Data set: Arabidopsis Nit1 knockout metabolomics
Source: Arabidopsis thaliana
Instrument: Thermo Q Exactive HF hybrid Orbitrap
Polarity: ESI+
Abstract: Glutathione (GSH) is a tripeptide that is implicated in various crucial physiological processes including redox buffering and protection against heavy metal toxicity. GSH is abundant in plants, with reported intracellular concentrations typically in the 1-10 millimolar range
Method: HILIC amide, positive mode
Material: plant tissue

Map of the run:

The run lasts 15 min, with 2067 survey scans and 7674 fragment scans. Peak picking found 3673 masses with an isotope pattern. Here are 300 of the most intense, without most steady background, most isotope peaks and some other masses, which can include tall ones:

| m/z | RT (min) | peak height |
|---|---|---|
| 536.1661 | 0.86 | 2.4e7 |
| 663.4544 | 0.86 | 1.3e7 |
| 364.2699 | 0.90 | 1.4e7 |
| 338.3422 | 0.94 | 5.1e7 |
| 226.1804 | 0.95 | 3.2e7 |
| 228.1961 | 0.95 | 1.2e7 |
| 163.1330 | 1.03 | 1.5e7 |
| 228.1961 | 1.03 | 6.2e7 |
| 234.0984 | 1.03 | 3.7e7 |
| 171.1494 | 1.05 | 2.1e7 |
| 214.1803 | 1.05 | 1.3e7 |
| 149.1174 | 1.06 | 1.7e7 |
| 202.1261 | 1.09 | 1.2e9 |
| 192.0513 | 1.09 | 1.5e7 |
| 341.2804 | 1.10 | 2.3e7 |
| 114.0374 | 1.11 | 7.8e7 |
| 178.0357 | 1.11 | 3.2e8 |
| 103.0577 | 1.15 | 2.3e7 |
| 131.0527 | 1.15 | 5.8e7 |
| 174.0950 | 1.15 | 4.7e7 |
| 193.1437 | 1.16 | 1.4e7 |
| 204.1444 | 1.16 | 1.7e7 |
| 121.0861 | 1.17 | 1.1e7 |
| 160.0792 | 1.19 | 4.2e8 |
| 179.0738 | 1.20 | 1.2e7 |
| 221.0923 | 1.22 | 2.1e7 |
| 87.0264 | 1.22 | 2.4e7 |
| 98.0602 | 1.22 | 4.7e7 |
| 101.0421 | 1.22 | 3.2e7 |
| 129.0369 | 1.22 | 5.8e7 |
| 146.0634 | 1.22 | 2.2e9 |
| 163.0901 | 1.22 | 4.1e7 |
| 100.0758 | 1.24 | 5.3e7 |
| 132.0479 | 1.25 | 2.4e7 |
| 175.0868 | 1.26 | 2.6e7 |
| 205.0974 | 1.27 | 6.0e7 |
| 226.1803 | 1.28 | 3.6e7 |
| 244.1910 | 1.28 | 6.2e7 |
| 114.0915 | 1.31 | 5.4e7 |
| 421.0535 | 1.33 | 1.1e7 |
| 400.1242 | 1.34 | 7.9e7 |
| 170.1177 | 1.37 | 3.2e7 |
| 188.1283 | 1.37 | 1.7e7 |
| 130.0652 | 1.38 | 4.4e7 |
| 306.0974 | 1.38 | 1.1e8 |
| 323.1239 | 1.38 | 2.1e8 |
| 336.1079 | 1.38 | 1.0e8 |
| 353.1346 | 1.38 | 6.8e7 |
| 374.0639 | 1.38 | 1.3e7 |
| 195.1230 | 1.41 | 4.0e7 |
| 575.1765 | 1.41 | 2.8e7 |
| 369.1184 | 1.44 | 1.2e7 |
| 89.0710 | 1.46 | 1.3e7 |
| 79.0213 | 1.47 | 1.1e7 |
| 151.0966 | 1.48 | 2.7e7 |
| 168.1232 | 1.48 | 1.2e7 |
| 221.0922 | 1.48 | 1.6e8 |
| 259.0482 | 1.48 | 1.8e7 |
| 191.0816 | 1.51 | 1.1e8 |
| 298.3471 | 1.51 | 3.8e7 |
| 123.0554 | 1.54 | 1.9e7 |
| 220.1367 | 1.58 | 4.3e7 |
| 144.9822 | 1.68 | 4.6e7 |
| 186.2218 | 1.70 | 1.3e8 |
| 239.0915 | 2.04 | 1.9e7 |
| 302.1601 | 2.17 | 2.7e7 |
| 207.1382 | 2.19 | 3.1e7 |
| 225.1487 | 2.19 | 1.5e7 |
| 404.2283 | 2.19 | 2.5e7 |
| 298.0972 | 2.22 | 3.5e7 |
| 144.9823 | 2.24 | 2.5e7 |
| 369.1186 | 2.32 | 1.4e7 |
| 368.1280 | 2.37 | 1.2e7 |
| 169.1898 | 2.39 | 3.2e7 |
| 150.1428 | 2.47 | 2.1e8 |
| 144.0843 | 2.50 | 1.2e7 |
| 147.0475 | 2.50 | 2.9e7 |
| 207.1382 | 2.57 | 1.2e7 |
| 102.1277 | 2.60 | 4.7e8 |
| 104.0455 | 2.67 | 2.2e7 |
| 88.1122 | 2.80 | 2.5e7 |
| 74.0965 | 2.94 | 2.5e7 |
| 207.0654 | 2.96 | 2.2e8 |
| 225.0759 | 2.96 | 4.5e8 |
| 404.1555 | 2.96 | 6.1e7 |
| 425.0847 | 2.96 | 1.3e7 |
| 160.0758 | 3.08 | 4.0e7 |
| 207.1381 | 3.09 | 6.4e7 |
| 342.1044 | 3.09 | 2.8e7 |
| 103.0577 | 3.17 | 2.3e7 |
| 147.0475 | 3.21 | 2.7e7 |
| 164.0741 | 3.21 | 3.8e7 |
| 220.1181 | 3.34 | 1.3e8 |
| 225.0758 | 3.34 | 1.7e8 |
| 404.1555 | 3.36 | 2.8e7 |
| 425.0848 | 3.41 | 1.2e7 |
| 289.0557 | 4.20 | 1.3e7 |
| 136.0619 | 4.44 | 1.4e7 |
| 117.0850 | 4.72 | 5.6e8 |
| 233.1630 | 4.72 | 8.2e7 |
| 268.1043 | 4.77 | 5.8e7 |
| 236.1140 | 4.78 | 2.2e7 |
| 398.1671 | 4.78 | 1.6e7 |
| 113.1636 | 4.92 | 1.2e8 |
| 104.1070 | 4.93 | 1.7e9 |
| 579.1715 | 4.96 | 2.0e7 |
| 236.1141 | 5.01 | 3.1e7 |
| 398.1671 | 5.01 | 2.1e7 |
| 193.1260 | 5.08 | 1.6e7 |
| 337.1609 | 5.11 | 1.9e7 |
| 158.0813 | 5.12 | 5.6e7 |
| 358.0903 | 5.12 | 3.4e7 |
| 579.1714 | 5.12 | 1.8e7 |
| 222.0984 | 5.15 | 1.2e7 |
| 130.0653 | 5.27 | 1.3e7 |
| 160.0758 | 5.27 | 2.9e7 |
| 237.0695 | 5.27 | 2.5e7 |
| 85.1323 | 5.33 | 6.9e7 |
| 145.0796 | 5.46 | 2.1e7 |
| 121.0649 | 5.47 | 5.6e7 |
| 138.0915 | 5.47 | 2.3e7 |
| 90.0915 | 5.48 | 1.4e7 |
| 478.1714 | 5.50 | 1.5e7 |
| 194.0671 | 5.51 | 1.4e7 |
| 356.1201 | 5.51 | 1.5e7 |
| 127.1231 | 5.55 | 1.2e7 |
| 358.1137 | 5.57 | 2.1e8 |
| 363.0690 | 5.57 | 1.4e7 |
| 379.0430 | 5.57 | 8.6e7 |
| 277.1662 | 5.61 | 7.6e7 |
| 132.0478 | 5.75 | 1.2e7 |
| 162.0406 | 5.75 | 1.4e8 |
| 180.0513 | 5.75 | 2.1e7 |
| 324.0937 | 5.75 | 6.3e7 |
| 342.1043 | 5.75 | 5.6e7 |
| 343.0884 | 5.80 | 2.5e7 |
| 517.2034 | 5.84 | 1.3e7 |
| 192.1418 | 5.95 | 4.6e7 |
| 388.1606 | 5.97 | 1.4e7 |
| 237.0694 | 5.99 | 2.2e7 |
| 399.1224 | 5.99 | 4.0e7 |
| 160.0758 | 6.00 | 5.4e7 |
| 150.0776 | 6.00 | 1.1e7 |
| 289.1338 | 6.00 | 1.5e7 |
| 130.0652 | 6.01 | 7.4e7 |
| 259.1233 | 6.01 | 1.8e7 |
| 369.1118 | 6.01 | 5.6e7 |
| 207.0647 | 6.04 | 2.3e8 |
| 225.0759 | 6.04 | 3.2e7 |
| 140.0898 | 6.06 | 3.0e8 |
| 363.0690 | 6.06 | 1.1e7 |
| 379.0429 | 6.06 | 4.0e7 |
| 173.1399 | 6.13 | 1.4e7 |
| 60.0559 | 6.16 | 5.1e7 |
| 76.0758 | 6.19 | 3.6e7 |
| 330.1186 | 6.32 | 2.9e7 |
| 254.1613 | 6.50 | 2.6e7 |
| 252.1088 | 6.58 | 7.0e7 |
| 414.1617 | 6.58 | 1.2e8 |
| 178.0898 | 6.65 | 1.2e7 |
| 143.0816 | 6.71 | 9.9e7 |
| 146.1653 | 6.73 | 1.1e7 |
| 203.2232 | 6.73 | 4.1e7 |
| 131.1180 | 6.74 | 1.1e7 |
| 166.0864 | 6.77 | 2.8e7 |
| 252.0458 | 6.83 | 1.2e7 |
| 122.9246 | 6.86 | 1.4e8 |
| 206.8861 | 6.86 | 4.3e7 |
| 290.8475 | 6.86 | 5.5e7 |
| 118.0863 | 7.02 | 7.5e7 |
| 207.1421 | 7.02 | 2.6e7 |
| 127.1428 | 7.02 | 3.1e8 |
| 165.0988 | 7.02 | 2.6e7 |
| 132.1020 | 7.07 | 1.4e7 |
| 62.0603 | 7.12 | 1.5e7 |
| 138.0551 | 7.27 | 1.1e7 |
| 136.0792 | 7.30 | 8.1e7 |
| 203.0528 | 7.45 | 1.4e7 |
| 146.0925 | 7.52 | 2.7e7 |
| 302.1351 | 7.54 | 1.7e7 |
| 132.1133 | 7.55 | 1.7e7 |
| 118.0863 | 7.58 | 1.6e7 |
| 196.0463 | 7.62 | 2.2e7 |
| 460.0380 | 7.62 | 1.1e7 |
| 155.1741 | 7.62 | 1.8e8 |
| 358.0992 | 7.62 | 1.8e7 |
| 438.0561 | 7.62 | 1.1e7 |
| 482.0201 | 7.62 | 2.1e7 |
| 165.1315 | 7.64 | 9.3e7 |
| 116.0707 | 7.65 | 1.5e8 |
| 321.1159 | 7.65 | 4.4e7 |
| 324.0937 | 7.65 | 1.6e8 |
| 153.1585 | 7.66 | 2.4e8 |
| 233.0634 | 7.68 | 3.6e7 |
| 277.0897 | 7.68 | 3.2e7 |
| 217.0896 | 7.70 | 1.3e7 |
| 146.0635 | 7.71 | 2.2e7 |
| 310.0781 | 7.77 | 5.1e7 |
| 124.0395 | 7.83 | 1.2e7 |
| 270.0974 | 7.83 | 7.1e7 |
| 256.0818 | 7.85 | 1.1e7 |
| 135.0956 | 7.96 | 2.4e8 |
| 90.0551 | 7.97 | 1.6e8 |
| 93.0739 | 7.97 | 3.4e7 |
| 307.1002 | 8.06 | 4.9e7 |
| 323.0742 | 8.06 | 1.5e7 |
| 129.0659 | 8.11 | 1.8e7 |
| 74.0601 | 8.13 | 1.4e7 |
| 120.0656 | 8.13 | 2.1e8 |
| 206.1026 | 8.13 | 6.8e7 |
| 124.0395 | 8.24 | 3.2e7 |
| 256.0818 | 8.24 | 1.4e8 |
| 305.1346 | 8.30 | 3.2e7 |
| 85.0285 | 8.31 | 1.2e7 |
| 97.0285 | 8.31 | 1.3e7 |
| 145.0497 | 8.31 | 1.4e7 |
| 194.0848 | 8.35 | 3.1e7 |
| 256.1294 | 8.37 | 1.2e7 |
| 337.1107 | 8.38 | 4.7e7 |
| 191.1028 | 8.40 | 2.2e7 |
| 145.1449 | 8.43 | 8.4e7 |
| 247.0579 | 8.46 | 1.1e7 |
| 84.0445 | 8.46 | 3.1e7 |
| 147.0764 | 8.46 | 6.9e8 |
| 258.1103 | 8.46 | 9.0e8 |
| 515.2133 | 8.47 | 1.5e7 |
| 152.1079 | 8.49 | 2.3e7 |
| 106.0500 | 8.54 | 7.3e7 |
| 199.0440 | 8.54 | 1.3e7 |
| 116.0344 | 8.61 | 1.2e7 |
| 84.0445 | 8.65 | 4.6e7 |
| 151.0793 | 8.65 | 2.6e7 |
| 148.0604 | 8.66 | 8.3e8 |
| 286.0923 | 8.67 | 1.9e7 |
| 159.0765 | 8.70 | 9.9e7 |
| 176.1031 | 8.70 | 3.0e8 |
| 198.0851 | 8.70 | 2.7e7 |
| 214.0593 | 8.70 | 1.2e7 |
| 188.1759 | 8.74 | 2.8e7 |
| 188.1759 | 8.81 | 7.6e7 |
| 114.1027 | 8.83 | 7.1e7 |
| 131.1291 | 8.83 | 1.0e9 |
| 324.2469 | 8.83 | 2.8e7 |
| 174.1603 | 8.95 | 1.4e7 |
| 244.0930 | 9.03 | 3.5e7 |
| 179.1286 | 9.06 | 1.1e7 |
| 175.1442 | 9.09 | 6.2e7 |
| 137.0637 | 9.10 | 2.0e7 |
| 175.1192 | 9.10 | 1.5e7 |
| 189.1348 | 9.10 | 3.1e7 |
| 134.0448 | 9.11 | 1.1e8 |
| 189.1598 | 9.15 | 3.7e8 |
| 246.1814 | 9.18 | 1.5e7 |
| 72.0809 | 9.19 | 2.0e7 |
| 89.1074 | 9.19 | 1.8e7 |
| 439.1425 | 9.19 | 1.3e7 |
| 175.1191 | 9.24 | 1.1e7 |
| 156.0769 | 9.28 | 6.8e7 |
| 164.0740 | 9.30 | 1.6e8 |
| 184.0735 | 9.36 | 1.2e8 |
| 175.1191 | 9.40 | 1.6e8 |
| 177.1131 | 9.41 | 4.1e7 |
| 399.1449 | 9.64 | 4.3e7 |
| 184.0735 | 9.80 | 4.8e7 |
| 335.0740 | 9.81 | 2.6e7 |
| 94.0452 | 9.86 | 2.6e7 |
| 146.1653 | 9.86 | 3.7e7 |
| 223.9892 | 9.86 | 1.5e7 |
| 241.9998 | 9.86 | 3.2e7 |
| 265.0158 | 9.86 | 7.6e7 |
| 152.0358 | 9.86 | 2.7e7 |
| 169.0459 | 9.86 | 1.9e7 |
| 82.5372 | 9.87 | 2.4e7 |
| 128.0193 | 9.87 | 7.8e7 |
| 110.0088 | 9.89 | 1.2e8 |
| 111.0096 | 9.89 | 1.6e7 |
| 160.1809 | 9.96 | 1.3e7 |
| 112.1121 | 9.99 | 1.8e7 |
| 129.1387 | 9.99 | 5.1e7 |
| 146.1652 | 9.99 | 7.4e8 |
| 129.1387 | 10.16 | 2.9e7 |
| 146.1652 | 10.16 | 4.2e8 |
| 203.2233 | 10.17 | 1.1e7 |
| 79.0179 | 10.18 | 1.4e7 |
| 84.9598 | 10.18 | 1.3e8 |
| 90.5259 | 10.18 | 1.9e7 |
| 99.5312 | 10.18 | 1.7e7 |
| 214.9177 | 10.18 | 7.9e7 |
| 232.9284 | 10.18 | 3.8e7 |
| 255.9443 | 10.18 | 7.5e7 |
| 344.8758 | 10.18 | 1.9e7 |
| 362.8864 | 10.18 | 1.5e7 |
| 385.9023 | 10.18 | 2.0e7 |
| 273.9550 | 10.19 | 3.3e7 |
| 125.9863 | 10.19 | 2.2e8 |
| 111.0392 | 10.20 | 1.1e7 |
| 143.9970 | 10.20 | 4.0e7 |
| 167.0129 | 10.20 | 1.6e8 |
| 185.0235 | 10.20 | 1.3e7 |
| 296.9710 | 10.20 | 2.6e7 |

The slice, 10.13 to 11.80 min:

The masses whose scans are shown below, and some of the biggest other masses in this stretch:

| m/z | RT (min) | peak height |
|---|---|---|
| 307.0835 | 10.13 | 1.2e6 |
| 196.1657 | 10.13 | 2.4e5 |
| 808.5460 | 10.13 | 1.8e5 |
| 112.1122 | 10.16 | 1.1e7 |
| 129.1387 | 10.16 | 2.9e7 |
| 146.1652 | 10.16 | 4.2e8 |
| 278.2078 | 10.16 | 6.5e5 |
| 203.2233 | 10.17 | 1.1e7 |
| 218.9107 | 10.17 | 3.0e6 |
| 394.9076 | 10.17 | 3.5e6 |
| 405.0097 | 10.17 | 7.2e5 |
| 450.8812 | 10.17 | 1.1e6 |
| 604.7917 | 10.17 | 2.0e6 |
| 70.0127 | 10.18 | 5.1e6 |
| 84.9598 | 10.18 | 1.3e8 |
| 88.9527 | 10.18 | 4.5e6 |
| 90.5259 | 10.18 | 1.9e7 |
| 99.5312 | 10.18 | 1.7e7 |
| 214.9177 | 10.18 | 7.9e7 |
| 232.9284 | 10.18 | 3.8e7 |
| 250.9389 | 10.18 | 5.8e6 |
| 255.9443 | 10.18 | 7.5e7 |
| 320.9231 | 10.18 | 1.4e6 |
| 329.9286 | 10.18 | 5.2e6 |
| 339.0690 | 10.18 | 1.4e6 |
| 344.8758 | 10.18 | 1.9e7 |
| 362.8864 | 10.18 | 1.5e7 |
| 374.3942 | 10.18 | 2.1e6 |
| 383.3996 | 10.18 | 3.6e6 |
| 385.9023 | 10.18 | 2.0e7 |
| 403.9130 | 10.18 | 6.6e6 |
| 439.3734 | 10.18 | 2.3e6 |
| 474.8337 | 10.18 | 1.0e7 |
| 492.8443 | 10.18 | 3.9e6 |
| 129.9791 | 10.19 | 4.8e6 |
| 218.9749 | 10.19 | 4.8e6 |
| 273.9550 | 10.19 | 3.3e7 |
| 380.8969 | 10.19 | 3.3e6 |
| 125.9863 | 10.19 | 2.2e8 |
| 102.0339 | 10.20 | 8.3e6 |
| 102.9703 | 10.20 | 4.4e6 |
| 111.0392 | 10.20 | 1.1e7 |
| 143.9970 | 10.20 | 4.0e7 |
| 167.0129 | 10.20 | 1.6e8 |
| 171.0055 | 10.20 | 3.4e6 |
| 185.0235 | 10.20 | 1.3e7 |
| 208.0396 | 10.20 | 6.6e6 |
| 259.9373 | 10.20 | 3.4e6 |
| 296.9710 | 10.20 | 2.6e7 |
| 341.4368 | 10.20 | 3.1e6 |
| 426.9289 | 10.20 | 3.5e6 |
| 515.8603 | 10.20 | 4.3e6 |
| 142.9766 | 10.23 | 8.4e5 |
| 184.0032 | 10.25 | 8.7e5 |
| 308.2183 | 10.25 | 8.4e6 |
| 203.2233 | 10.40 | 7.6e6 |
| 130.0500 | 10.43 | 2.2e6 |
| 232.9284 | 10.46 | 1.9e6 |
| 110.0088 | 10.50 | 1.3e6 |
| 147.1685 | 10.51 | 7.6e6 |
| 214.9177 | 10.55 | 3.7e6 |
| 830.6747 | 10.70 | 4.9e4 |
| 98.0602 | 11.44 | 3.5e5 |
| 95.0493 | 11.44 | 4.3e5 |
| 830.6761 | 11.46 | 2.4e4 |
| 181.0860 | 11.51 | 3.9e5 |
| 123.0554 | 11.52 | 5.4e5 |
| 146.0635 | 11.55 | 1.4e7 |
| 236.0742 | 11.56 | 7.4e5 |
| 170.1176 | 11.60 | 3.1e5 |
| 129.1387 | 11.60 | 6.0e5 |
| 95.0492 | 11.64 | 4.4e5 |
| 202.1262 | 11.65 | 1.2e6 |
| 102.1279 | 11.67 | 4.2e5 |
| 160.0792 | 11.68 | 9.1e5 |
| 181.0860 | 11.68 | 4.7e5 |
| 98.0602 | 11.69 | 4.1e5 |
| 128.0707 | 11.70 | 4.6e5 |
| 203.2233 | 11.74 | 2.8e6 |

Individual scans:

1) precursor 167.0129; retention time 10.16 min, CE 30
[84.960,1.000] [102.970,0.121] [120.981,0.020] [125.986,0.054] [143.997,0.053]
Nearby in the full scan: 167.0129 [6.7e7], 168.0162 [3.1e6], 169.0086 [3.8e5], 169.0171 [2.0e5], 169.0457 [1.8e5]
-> Likely inorganic or metal-containing ion. Confidence 0.80.

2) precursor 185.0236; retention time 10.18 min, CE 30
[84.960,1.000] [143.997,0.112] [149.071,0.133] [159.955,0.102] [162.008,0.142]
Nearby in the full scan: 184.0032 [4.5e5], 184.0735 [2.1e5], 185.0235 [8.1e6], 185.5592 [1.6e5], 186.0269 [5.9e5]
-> Likely calcium adduct ion: CaC5H9N2O3+. This scan alone may not settle the call. Confidence 0.91.

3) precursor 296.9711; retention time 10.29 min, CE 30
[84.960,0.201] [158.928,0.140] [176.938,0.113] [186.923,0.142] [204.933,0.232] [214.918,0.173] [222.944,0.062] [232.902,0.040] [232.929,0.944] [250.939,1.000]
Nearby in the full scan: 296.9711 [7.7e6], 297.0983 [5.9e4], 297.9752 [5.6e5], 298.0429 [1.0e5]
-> Likely inorganic or metal-containing ion. Confidence 0.80.

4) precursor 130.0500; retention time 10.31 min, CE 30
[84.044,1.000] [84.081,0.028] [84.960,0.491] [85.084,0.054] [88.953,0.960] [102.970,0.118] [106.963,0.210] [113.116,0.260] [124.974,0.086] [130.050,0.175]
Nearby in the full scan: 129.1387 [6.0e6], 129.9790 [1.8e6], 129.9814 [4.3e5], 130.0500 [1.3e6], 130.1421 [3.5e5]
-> The ion is C5H8NO3+. Much of the strong signal is not assigned to this ion. The spectrum may be mixed.

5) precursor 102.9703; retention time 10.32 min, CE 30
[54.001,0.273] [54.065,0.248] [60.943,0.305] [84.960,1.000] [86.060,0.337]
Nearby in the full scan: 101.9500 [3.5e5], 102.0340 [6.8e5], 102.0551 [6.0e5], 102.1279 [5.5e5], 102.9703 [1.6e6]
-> Precursor loses H2O to 84.960.

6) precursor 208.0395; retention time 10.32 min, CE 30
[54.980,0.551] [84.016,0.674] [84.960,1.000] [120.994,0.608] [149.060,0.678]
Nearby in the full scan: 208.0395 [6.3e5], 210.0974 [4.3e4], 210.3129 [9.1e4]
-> Likely inorganic or metal-containing ion. This scan alone may not settle the call. Confidence 0.78.

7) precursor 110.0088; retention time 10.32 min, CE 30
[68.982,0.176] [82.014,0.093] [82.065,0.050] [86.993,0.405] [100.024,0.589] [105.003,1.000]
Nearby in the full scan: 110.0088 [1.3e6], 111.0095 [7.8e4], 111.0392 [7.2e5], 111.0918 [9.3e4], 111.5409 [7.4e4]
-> Likely magnesium adduct ion: MgC3H4NO2+. Confidence 0.96.

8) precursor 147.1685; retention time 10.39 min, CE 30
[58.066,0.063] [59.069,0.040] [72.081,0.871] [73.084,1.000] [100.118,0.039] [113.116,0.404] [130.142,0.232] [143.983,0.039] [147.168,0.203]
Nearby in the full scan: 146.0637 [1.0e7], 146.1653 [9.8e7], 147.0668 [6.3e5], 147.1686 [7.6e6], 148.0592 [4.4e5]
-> The ion is C7H20N3+. What was isolated is the M+1 isotope of that ion.

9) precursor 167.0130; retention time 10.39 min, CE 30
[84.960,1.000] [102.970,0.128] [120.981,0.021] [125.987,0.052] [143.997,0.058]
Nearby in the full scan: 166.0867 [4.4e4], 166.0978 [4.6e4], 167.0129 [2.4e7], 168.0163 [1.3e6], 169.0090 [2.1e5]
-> Likely inorganic or metal-containing ion. Confidence 0.80.

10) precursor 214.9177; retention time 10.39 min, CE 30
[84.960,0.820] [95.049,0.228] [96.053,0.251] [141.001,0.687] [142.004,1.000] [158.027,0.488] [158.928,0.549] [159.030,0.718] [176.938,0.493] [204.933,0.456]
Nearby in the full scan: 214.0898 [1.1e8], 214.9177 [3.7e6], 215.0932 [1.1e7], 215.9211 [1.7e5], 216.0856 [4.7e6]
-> Likely inorganic or metal-containing ion. This scan alone may not settle the call. Confidence 0.78. The spectrum may be mixed.

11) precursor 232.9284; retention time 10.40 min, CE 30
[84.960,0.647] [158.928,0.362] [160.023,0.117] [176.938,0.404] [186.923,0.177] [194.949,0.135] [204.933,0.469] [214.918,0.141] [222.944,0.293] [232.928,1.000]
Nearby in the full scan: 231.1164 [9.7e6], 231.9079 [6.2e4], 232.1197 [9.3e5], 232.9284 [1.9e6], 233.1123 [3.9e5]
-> Likely inorganic or metal-containing ion. Confidence 0.80.

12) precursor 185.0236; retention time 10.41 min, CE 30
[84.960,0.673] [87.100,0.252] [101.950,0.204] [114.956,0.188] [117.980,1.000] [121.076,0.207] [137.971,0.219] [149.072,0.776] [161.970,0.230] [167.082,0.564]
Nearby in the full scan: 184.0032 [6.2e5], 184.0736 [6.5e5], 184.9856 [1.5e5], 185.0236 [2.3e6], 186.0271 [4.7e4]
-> Likely inorganic or metal-containing ion. This scan alone may not settle the call. Confidence 0.78.

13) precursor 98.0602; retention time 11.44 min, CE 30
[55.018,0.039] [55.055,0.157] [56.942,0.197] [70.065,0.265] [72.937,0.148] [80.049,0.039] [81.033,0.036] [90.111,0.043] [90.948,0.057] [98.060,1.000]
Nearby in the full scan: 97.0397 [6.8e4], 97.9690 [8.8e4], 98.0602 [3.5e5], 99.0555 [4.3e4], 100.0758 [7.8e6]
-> The ion is C5H8NO+. Confidence 1.00.
Peaks:
- m/z 55.018 C3H3O+ (loss of C2H5N)
- m/z 55.055 C4H7+ (loss of HNCO)
- m/z 70.065 C4H8N+ (loss of CO)
- m/z 80.049 C5H6N+ (loss of H2O)
- m/z 81.033 C5H5O+ (loss of NH3)
- m/z 98.060 C5H8NO+ precursor

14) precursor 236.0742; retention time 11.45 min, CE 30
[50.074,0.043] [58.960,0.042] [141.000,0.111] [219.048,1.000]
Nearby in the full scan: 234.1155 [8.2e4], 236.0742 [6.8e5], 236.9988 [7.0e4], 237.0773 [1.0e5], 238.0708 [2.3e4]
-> The ion is C12H14NO2S+. Confidence 0.97.
Peaks:
- m/z 141.000 C6H5O2S+ (loss of C6H9N)
- m/z 219.048 C12H11O2S+ (loss of NH3)

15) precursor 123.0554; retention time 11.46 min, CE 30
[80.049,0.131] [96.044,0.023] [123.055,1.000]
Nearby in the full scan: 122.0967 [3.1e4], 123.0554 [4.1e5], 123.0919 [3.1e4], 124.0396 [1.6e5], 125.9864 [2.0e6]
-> Nicotinamide, NC(=O)c1cccnc1; C6H6N2O, [M+H]+. No standard was run. Confidence 0.91.
Peaks:
- m/z 80.049 C5H6N+ (loss of HNCO)
- m/z 96.044 C5H6NO+ (loss of HCN)
- m/z 123.055 C6H7N2O+ precursor
Ranked candidates for C6H6N2O [M+H]+:
- Nicotinamide, NC(=O)c1cccnc1 91%
- something else 9%

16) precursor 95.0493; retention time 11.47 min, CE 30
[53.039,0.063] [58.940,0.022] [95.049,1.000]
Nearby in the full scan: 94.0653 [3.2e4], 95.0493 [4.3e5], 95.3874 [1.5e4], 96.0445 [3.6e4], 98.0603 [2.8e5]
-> The ion is C6H7O+. Confidence 0.95.
Peaks:
- m/z 53.039 C4H5+ (loss of C2H2O)
- m/z 95.049 C6H7O+ precursor

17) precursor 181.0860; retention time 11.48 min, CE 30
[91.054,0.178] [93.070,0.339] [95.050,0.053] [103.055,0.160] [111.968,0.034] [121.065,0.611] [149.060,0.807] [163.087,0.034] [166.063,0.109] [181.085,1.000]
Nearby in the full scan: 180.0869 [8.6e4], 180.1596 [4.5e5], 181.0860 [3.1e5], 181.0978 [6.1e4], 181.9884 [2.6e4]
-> The ion is C10H13O3+. Confidence 1.00.
Peaks:
- m/z 91.054 C7H7+ (loss of C3H6O3)
- m/z 93.070 C7H9+ (loss of C3H4O3)
- m/z 95.050 C6H7O+ (loss of C4H6O2)
- m/z 103.055 C8H7+ (loss of C2H6O3)
- m/z 121.065 C8H9O+ (loss of C2H4O2)
- m/z 149.060 C9H9O2+ (loss of CH4O)
- m/z 166.063 C9H10O3+•
- m/z 181.085 C10H13O3+ precursor
Ranked candidates for C10H14O4 [M+H-H2O]+:
- 1-(4-hydroxy-3,5-dimethoxyphenyl)ethanol, COc1cc(C(C)O)cc(OC)c1O 18%
- 4-(2-hydroxyethyl)-2,6-dimethoxyphenol, COc1cc(CCO)cc(OC)c1O 4%
- something else 78%

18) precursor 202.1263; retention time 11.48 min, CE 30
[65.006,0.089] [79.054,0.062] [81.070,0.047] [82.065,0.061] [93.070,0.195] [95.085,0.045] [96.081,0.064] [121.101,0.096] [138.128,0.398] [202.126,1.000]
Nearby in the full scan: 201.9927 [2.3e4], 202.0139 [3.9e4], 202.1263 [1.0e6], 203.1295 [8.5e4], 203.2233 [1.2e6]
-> Formula C10H19NOS, ion [M+H]+. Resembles 9-methanesulfinylnonanenitrile (CS(=O)CCCCCCCCC#N) but not peak for peak; possibly an isomer.
Peaks:
- m/z 79.054 C6H7+
- m/z 81.070 C6H9+
- m/z 82.065 C5H8N+
- m/z 93.070 C7H9+
- m/z 95.085 C7H11+
- m/z 96.081 C6H10N+
- m/z 121.101 C9H13+
- m/z 138.128 C9H16N+ (loss of CH4OS)
- m/z 202.126 C10H20NOS+ precursor

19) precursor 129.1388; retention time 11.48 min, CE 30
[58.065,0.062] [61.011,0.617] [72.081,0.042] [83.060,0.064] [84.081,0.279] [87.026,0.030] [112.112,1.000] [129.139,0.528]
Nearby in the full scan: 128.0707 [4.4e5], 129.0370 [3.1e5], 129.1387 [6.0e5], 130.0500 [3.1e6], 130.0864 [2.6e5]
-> The ion is C7H17N2+. May be an in-source fragment. Confidence 1.00.
Peaks:
- m/z 58.065 C3H8N+ (loss of C4H9N)
- m/z 72.081 C4H10N+ (loss of C3H7N)
- m/z 84.081 C5H10N+ (loss of C2H7N)
- m/z 112.112 C7H14N+ (loss of NH3)
- m/z 129.139 C7H17N2+ precursor

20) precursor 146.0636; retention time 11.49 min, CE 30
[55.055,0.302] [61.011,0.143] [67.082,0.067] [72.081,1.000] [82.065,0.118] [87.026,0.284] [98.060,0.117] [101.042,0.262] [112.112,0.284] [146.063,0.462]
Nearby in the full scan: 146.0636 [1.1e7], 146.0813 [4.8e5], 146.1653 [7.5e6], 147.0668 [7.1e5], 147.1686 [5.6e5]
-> The ion is C6H12NOS+. Confidence 1.00.
Peaks:
- m/z 55.055 C4H7+ (loss of C2H5NOS)
- m/z 61.011 C2H5S+ (loss of C4H7NO)
- m/z 72.081 C4H10N+ (loss of C2H2OS)
- m/z 82.065 C5H8N+ (loss of CH4OS)
- m/z 87.026 C4H7S+ (loss of C2H5NO)
- m/z 98.060 C5H8NO+ (loss of CH4S)
- m/z 101.042 C5H9S+ (loss of CH3NO)
- m/z 146.063 C6H12NOS+ precursor

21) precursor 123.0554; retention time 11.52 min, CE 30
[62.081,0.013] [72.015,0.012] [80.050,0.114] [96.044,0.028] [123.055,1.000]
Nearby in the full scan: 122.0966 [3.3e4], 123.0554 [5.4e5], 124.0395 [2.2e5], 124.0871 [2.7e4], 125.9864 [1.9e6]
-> Likely formula C6H6N2O ([M+H]+, ion C6H7N2O+). Confidence 0.95.
Peaks:
- m/z 80.050 C5H6N+ (loss of HNCO)
- m/z 96.044 C5H6NO+ (loss of HCN)
- m/z 123.055 C6H7N2O+ precursor
Ranked candidates for C6H6N2O [M+H]+:
- Nicotinamide, NC(=O)c1cccnc1 48%
- Isonicotinamide, NC(=O)c1ccncc1 35%
- something else 17%

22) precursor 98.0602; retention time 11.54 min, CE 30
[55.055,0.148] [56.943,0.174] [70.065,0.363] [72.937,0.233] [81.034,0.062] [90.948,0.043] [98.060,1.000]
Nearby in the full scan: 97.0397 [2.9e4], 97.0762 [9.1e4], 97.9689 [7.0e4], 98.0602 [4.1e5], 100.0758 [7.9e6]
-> The ion is C5H8NO+. Confidence 1.00.
Peaks:
- m/z 55.055 C4H7+ (loss of HNCO)
- m/z 70.065 C4H8N+ (loss of CO)
- m/z 81.034 C5H5O+ (loss of NH3)
- m/z 98.060 C5H8NO+ precursor

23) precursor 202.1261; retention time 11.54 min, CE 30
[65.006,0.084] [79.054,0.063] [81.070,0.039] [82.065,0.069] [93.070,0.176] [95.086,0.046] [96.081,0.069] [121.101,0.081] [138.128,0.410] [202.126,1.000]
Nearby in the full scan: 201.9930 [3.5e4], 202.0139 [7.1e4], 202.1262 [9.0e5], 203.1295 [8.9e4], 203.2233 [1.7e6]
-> C10H19NOS, [M+H]+: 9-methanesulfinylnonanenitrile or an isomer (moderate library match). CS(=O)CCCCCCCCC#N.
Peaks:
- m/z 79.054 C6H7+
- m/z 81.070 C6H9+
- m/z 82.065 C5H8N+
- m/z 93.070 C7H9+
- m/z 95.086 C7H11+
- m/z 96.081 C6H10N+
- m/z 121.101 C9H13+
- m/z 138.128 C9H16N+ (loss of CH4OS)
- m/z 202.126 C10H20NOS+ precursor

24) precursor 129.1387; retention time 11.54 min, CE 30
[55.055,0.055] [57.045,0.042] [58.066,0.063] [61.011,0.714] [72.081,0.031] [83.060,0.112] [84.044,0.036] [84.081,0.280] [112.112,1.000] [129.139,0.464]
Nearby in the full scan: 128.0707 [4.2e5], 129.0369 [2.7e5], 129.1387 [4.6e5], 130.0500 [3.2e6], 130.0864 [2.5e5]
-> Likely formula C7H16N2 ([M+H]+, ion C7H17N2+). Confidence 0.92.
Peaks:
- m/z 55.055 C4H7+ (loss of C3H10N2)
- m/z 57.045 C2H5N2+ (loss of C5H12)
- m/z 58.066 C3H8N+ (loss of C4H9N)
- m/z 84.081 C5H10N+ (loss of C2H7N)
- m/z 112.112 C7H14N+ (loss of NH3)
- m/z 129.139 C7H17N2+ precursor
Ranked candidates for C7H16N2 [M+H]+:
- 3-pyrrolidin-1-ylpropan-1-amine, NCCCN1CCCC1 23%
- something else 77%

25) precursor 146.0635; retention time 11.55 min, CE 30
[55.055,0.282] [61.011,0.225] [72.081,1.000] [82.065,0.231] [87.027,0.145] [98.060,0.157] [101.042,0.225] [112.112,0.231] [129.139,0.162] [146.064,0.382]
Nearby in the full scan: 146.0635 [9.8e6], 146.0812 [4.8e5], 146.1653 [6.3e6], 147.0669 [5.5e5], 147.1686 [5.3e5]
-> The ion is C6H12NOS+. Confidence 1.00.
Peaks:
- m/z 55.055 C4H7+ (loss of C2H5NOS)
- m/z 61.011 C2H5S+ (loss of C4H7NO)
- m/z 72.081 C4H10N+ (loss of C2H2OS)
- m/z 82.065 C5H8N+ (loss of CH4OS)
- m/z 87.027 C4H7S+ (loss of C2H5NO)
- m/z 98.060 C5H8NO+ (loss of CH4S)
- m/z 101.042 C5H9S+ (loss of CH3NO)
- m/z 146.064 C6H12NOS+ precursor

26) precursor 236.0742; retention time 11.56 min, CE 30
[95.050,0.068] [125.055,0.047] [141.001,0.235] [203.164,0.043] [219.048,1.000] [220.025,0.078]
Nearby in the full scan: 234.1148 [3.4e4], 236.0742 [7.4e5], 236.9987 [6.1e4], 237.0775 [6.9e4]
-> Diphenylsulfone, O=S(=O)(c1ccccc1)c1ccccc1; C12H10O2S, [M+NH4]+. No standard was run. Confidence 0.95.
Peaks:
- m/z 95.050 C6H7O+
- m/z 141.001 C6H5O2S+ (loss of C6H9N)
- m/z 219.048 C12H11O2S+ (loss of NH3)
Ranked candidates for C12H10O2S [M+NH4]+:
- Diphenylsulfone, O=S(=O)(c1ccccc1)c1ccccc1 95%
- something else 5%

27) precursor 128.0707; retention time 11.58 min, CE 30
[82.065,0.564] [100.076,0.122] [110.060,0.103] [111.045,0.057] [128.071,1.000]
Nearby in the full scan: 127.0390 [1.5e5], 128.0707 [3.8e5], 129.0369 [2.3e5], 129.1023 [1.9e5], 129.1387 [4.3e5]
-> The ion is C6H10NO2+. Confidence 1.00.
Peaks:
- m/z 82.065 C5H8N+ (loss of CH2O2)
- m/z 100.076 C5H10NO+ (loss of CO)
- m/z 110.060 C6H8NO+ (loss of H2O)
- m/z 111.045 C6H7O2+ (loss of NH3)
- m/z 128.071 C6H10NO2+ precursor

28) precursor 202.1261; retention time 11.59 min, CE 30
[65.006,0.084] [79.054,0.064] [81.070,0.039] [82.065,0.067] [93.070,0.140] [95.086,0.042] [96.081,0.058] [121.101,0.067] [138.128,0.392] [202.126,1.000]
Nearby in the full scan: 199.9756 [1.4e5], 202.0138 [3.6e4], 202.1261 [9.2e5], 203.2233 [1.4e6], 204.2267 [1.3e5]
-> Level 3: C10H19NOS | [M+H]+ | 9-methanesulfinylnonanenitrile or isomer | CS(=O)CCCCCCCCC#N.
Peaks:
- m/z 79.054 C6H7+
- m/z 81.070 C6H9+
- m/z 82.065 C5H8N+
- m/z 93.070 C7H9+
- m/z 95.086 C7H11+
- m/z 96.081 C6H10N+
- m/z 121.101 C9H13+
- m/z 138.128 C9H16N+ (loss of CH4OS)
- m/z 202.126 C10H20NOS+ precursor

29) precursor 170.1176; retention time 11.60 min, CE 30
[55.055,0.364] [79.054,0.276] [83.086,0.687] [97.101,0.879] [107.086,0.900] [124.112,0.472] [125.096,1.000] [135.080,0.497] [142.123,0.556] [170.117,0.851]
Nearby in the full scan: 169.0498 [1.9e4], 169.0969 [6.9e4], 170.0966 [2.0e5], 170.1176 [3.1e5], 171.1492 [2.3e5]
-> The ion is C9H16NO2+. Confidence 1.00.
Peaks:
- m/z 55.055 C4H7+
- m/z 79.054 C6H7+ (loss of C3H9NO2)
- m/z 83.086 C6H11+ (loss of C3H5NO2)
- m/z 97.101 C7H13+ (loss of C2H3NO2)
- m/z 107.086 C8H11+ (loss of CH5NO2)
- m/z 124.112 C8H14N+ (loss of CH2O2)
- m/z 125.096 C8H13O+ (loss of CH3NO)
- m/z 135.080 C9H11O+ (loss of H2O + NH3)
- m/z 142.123 C8H16NO+ (loss of CO)
- m/z 170.117 C9H16NO2+ precursor
Ranked candidates for C9H17NO3 [M+H-H2O]+:
- 9-amino-9-oxononanoic acid, NC(=O)CCCCCCCC(=O)O 10%
- something else 90%

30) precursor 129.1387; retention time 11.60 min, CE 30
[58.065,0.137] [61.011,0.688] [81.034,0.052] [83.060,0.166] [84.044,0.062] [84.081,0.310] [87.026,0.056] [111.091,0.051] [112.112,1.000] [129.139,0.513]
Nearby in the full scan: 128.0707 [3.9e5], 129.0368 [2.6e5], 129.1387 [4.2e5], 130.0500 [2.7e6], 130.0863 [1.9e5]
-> The ion is C7H17N2+. Confidence 1.00. Class: Organonitrogen compounds. May be an in-source fragment.
Peaks:
- m/z 58.065 C3H8N+ (loss of C4H9N)
- m/z 84.081 C5H10N+ (loss of C2H7N)
- m/z 112.112 C7H14N+ (loss of NH3)
- m/z 129.139 C7H17N2+ precursor

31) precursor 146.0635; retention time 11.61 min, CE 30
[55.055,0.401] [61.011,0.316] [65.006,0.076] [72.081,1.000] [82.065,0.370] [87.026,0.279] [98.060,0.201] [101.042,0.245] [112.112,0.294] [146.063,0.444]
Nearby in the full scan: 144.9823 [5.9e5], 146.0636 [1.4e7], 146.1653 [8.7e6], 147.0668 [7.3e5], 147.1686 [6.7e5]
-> The ion is C6H12NOS+. Confidence 1.00.
Peaks:
- m/z 55.055 C4H7+ (loss of C2H5NOS)
- m/z 61.011 C2H5S+ (loss of C4H7NO)
- m/z 65.006 CH5OS+ (loss of C5H7N)
- m/z 72.081 C4H10N+ (loss of C2H2OS)
- m/z 82.065 C5H8N+ (loss of CH4OS)
- m/z 87.026 C4H7S+ (loss of C2H5NO)
- m/z 98.060 C5H8NO+ (loss of CH4S)
- m/z 101.042 C5H9S+ (loss of CH3NO)
- m/z 146.063 C6H12NOS+ precursor

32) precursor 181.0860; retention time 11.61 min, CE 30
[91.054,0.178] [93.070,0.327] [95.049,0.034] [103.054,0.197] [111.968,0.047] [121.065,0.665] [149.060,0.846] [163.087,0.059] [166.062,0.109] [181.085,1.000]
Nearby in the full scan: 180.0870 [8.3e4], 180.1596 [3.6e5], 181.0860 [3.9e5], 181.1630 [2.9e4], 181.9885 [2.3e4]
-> The ion is C10H13O3+. Confidence 1.00.
Peaks:
- m/z 91.054 C7H7+ (loss of C3H6O3)
- m/z 93.070 C7H9+ (loss of C3H4O3)
- m/z 95.049 C6H7O+ (loss of C4H6O2)
- m/z 103.054 C8H7+ (loss of C2H6O3)
- m/z 121.065 C8H9O+ (loss of C2H4O2)
- m/z 149.060 C9H9O2+ (loss of CH4O)
- m/z 166.062 C9H10O3+•
- m/z 181.085 C10H13O3+ precursor
Ranked candidates for C10H14O4 [M+H-H2O]+:
- 1-(4-hydroxy-3,5-dimethoxyphenyl)ethanol, COc1cc(C(C)O)cc(OC)c1O 18%
- 4-(2-hydroxyethyl)-2,6-dimethoxyphenol, COc1cc(CCO)cc(OC)c1O 4%
- something else 78%

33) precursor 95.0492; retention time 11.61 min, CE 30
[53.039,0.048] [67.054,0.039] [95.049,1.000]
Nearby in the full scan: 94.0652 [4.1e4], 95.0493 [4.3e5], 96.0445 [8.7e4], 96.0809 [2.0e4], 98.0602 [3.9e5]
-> The ion is C6H7O+. May be an in-source fragment. Confidence 1.00.
Peaks:
- m/z 53.039 C4H5+ (loss of C2H2O)
- m/z 67.054 C5H7+ (loss of CO)
- m/z 95.049 C6H7O+ precursor

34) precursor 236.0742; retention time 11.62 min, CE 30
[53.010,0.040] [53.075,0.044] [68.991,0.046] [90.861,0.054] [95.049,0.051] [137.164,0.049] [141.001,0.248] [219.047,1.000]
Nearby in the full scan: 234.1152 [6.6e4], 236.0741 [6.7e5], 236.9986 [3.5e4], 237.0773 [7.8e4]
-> Diphenylsulfone, O=S(=O)(c1ccccc1)c1ccccc1; C12H10O2S, [M+NH4]+. No standard was run. Confidence 0.94. Class: Benzene and substituted derivatives.
Peaks:
- m/z 95.049 C6H7O+
- m/z 141.001 C6H5O2S+ (loss of C6H9N)
- m/z 219.047 C12H11O2S+ (loss of NH3)
Ranked candidates for C12H10O2S [M+NH4]+:
- Diphenylsulfone, O=S(=O)(c1ccccc1)c1ccccc1 94%
- something else 6%

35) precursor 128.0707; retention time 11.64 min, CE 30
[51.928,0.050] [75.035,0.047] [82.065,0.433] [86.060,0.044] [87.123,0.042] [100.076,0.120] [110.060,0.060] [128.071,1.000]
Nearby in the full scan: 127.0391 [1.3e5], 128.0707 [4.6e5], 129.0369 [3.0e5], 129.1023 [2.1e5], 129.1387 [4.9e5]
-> The ion is C6H10NO2+. Confidence 1.00.
Peaks:
- m/z 82.065 C5H8N+ (loss of CH2O2)
- m/z 86.060 C4H8NO+ (loss of C2H2O)
- m/z 100.076 C5H10NO+ (loss of CO)
- m/z 110.060 C6H8NO+ (loss of H2O)
- m/z 128.071 C6H10NO2+ precursor

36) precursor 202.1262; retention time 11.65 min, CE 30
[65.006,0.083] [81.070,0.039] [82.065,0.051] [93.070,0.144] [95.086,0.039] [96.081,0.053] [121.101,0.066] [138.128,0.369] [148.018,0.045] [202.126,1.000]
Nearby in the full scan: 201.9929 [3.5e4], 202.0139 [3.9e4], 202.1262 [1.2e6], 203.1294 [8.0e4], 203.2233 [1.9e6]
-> C10H19NOS, [M+H]+: 9-methanesulfinylnonanenitrile or an isomer (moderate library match). CS(=O)CCCCCCCCC#N.
Peaks:
- m/z 81.070 C6H9+
- m/z 82.065 C5H8N+
- m/z 93.070 C7H9+
- m/z 95.086 C7H11+
- m/z 96.081 C6H10N+
- m/z 121.101 C9H13+
- m/z 138.128 C9H16N+ (loss of CH4OS)
- m/z 202.126 C10H20NOS+ precursor

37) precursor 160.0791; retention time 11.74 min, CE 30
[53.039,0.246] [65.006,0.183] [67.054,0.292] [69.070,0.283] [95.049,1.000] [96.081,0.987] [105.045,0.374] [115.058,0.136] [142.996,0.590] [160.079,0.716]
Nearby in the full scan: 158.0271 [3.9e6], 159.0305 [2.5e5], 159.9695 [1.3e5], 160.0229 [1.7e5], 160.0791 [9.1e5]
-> [M+H]+ of C7H13NOS; best candidate, uncertain: 6-methylsulfinylhexanenitrile, C[S+]([O-])CCCCCC#N. Confidence 0.52.
Peaks:
- m/z 53.039 C4H5+
- m/z 65.006 CH5OS+ (loss of C6H9N)
- m/z 67.054 C5H7+ (loss of C2H7NOS)
- m/z 69.070 C5H9+ (loss of C2H5NOS)
- m/z 95.049 C6H7O+
- m/z 96.081 C6H10N+ (loss of CH4OS)
- m/z 115.058 C6H11S+ (loss of CH3NO)
- m/z 160.079 C7H14NOS+ precursor
Ranked candidates for C7H13NOS [M+H]+:
- 6-methylsulfinylhexanenitrile, C[S+]([O-])CCCCCC#N 52%
- 6-(methylthio)hexanenitrile oxide, CSCCCCCC#[N+][O-] 7%
- something else 41%

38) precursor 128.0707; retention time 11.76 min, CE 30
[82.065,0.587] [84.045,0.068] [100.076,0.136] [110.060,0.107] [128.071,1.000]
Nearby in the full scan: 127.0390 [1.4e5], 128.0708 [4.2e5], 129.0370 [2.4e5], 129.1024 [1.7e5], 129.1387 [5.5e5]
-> Likely formula C6H9NO2 ([M+H]+, ion C6H10NO2+). Confidence 0.72.
Peaks:
- m/z 82.065 C5H8N+ (loss of CH2O2)
- m/z 84.045 C4H6NO+ (loss of C2H4O)
- m/z 100.076 C5H10NO+ (loss of CO)
- m/z 110.060 C6H8NO+ (loss of H2O)
- m/z 128.071 C6H10NO2+ precursor

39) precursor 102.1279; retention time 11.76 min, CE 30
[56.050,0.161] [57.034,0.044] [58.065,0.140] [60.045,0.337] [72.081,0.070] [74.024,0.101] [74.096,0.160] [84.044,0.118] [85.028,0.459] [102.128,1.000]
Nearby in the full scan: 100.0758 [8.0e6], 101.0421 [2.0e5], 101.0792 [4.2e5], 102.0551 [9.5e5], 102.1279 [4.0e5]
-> The ion is C6H16N+. The spectrum may be mixed.

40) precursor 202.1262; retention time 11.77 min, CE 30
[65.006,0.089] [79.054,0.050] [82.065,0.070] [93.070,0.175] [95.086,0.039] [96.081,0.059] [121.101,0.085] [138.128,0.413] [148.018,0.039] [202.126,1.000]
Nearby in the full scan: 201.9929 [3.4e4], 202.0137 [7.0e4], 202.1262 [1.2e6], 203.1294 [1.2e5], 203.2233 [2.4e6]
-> Likely 9-methanesulfinylnonanenitrile, C[S+]([O-])CCCCCCCCC#N (C10H19NOS, [M+H]+). Confidence 0.78.
Peaks:
- m/z 65.006 CH5OS+
- m/z 79.054 C6H7+
- m/z 82.065 C5H8N+
- m/z 93.070 C7H9+
- m/z 95.086 C7H11+
- m/z 96.081 C6H10N+
- m/z 121.101 C9H13+
- m/z 138.128 C9H16N+ (loss of CH4OS)
- m/z 202.126 C10H20NOS+ precursor
Ranked candidates for C10H19NOS [M+H]+:
- 9-methanesulfinylnonanenitrile, C[S+]([O-])CCCCCCCCC#N 78%
- something else 22%

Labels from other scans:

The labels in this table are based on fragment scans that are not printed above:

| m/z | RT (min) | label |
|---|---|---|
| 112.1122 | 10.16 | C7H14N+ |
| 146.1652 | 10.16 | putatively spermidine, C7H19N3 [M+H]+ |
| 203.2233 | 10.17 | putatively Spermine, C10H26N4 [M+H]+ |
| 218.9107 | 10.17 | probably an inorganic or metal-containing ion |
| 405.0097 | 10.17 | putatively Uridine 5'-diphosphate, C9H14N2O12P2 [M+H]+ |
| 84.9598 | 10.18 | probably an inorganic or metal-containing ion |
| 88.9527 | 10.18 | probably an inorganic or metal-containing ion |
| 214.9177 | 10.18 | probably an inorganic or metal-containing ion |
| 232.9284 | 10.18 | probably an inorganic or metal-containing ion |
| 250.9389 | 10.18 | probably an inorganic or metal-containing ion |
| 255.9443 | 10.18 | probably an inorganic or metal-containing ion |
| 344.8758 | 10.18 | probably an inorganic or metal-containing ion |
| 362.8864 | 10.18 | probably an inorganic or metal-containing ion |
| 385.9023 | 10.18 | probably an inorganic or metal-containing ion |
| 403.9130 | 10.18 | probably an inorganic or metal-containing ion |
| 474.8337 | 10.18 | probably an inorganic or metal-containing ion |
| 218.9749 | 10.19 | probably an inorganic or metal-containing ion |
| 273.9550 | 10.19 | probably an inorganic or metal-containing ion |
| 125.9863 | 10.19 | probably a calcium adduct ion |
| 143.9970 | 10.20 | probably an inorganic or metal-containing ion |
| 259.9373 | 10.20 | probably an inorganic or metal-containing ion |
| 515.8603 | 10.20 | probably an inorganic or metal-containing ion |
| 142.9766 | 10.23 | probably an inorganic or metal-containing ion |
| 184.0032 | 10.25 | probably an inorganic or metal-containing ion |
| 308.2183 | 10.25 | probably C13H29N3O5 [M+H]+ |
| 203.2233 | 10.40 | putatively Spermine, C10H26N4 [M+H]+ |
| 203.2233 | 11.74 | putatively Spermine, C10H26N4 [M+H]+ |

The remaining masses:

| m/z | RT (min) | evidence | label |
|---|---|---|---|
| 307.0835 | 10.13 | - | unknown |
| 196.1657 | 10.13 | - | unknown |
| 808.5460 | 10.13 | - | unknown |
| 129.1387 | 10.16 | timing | probably [M+H-NH3]+ of the molecule that gives 146.1652 (putatively spermidine) |
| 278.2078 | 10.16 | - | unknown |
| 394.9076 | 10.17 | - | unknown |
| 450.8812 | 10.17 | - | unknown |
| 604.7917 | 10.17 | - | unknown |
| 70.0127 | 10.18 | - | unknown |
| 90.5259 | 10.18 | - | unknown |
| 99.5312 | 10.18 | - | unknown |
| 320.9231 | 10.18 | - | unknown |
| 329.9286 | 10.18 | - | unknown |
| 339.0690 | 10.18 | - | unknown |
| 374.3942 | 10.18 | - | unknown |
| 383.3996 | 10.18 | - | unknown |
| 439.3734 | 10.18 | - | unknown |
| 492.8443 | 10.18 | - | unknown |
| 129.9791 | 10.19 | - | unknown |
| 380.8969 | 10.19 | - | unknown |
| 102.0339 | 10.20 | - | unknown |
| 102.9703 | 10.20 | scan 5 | unknown |
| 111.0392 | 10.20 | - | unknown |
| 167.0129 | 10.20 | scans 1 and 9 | probably an inorganic or metal-containing ion |
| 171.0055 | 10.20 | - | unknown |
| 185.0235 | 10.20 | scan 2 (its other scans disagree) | probably a calcium adduct ion |
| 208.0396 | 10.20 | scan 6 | probably an inorganic or metal-containing ion |
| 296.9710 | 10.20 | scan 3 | probably an inorganic or metal-containing ion |
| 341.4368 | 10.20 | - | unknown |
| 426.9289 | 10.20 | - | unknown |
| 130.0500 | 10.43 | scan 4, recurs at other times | probably C5H8NO3+ (the spectrum may be mixed) (perhaps background, or a peak's tail) |
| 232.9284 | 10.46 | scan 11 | probably an inorganic or metal-containing ion |
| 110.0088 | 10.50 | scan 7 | probably a magnesium adduct ion |
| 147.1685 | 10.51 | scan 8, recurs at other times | perhaps an isotope peak of C7H20N3+ (perhaps background, or a peak's tail) |
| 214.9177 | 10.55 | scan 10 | probably an inorganic or metal-containing ion |
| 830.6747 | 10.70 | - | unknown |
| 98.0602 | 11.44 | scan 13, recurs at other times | C5H8NO+ (perhaps background, or a peak's tail) |
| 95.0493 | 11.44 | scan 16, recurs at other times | C6H7O+ (perhaps background, or a peak's tail) |
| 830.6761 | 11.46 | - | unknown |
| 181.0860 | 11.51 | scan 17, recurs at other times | C10H13O3+ (perhaps background, or a peak's tail) |
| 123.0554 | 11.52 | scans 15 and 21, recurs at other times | Nicotinamide, C6H6N2O [M+H]+ (perhaps background, or a peak's tail) |
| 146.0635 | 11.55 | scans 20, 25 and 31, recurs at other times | C6H12NOS+ (perhaps background, or a peak's tail) |
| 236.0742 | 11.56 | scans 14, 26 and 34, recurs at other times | Diphenylsulfone, C12H10O2S [M+NH4]+, usually a lab contaminant (perhaps background, or a peak's tail) |
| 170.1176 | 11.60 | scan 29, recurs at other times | C9H16NO2+ (perhaps background, or a peak's tail) |
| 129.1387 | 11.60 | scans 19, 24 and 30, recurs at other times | probably C7H16N2 [M+H]+ (perhaps background, or a peak's tail) |
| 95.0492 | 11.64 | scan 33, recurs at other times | C6H7O+ (perhaps background, or a peak's tail) |
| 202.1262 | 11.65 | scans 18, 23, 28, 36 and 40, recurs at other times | likely 9-methanesulfinylnonanenitrile, C10H19NOS [M+H]+ (perhaps background, or a peak's tail) |
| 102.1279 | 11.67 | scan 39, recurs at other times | probably C6H16N+ (the spectrum may be mixed) (perhaps background, or a peak's tail) |
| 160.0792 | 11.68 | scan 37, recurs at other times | tentatively 6-methylsulfinylhexanenitrile, C7H13NOS [M+H]+ (perhaps background, or a peak's tail) |
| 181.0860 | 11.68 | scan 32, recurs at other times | C10H13O3+ (perhaps background, or a peak's tail) |
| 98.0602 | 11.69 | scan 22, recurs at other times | C5H8NO+ (perhaps background, or a peak's tail) |
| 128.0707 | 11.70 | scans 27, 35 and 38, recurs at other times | probably C6H9NO2 [M+H]+ (perhaps background, or a peak's tail) |

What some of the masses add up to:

- At 10.16 min, 2 masses probably come from one molecule, putatively spermidine (C7H19N3): 146.1652 [M+H]+ and 129.1387 [M+H-NH3]+.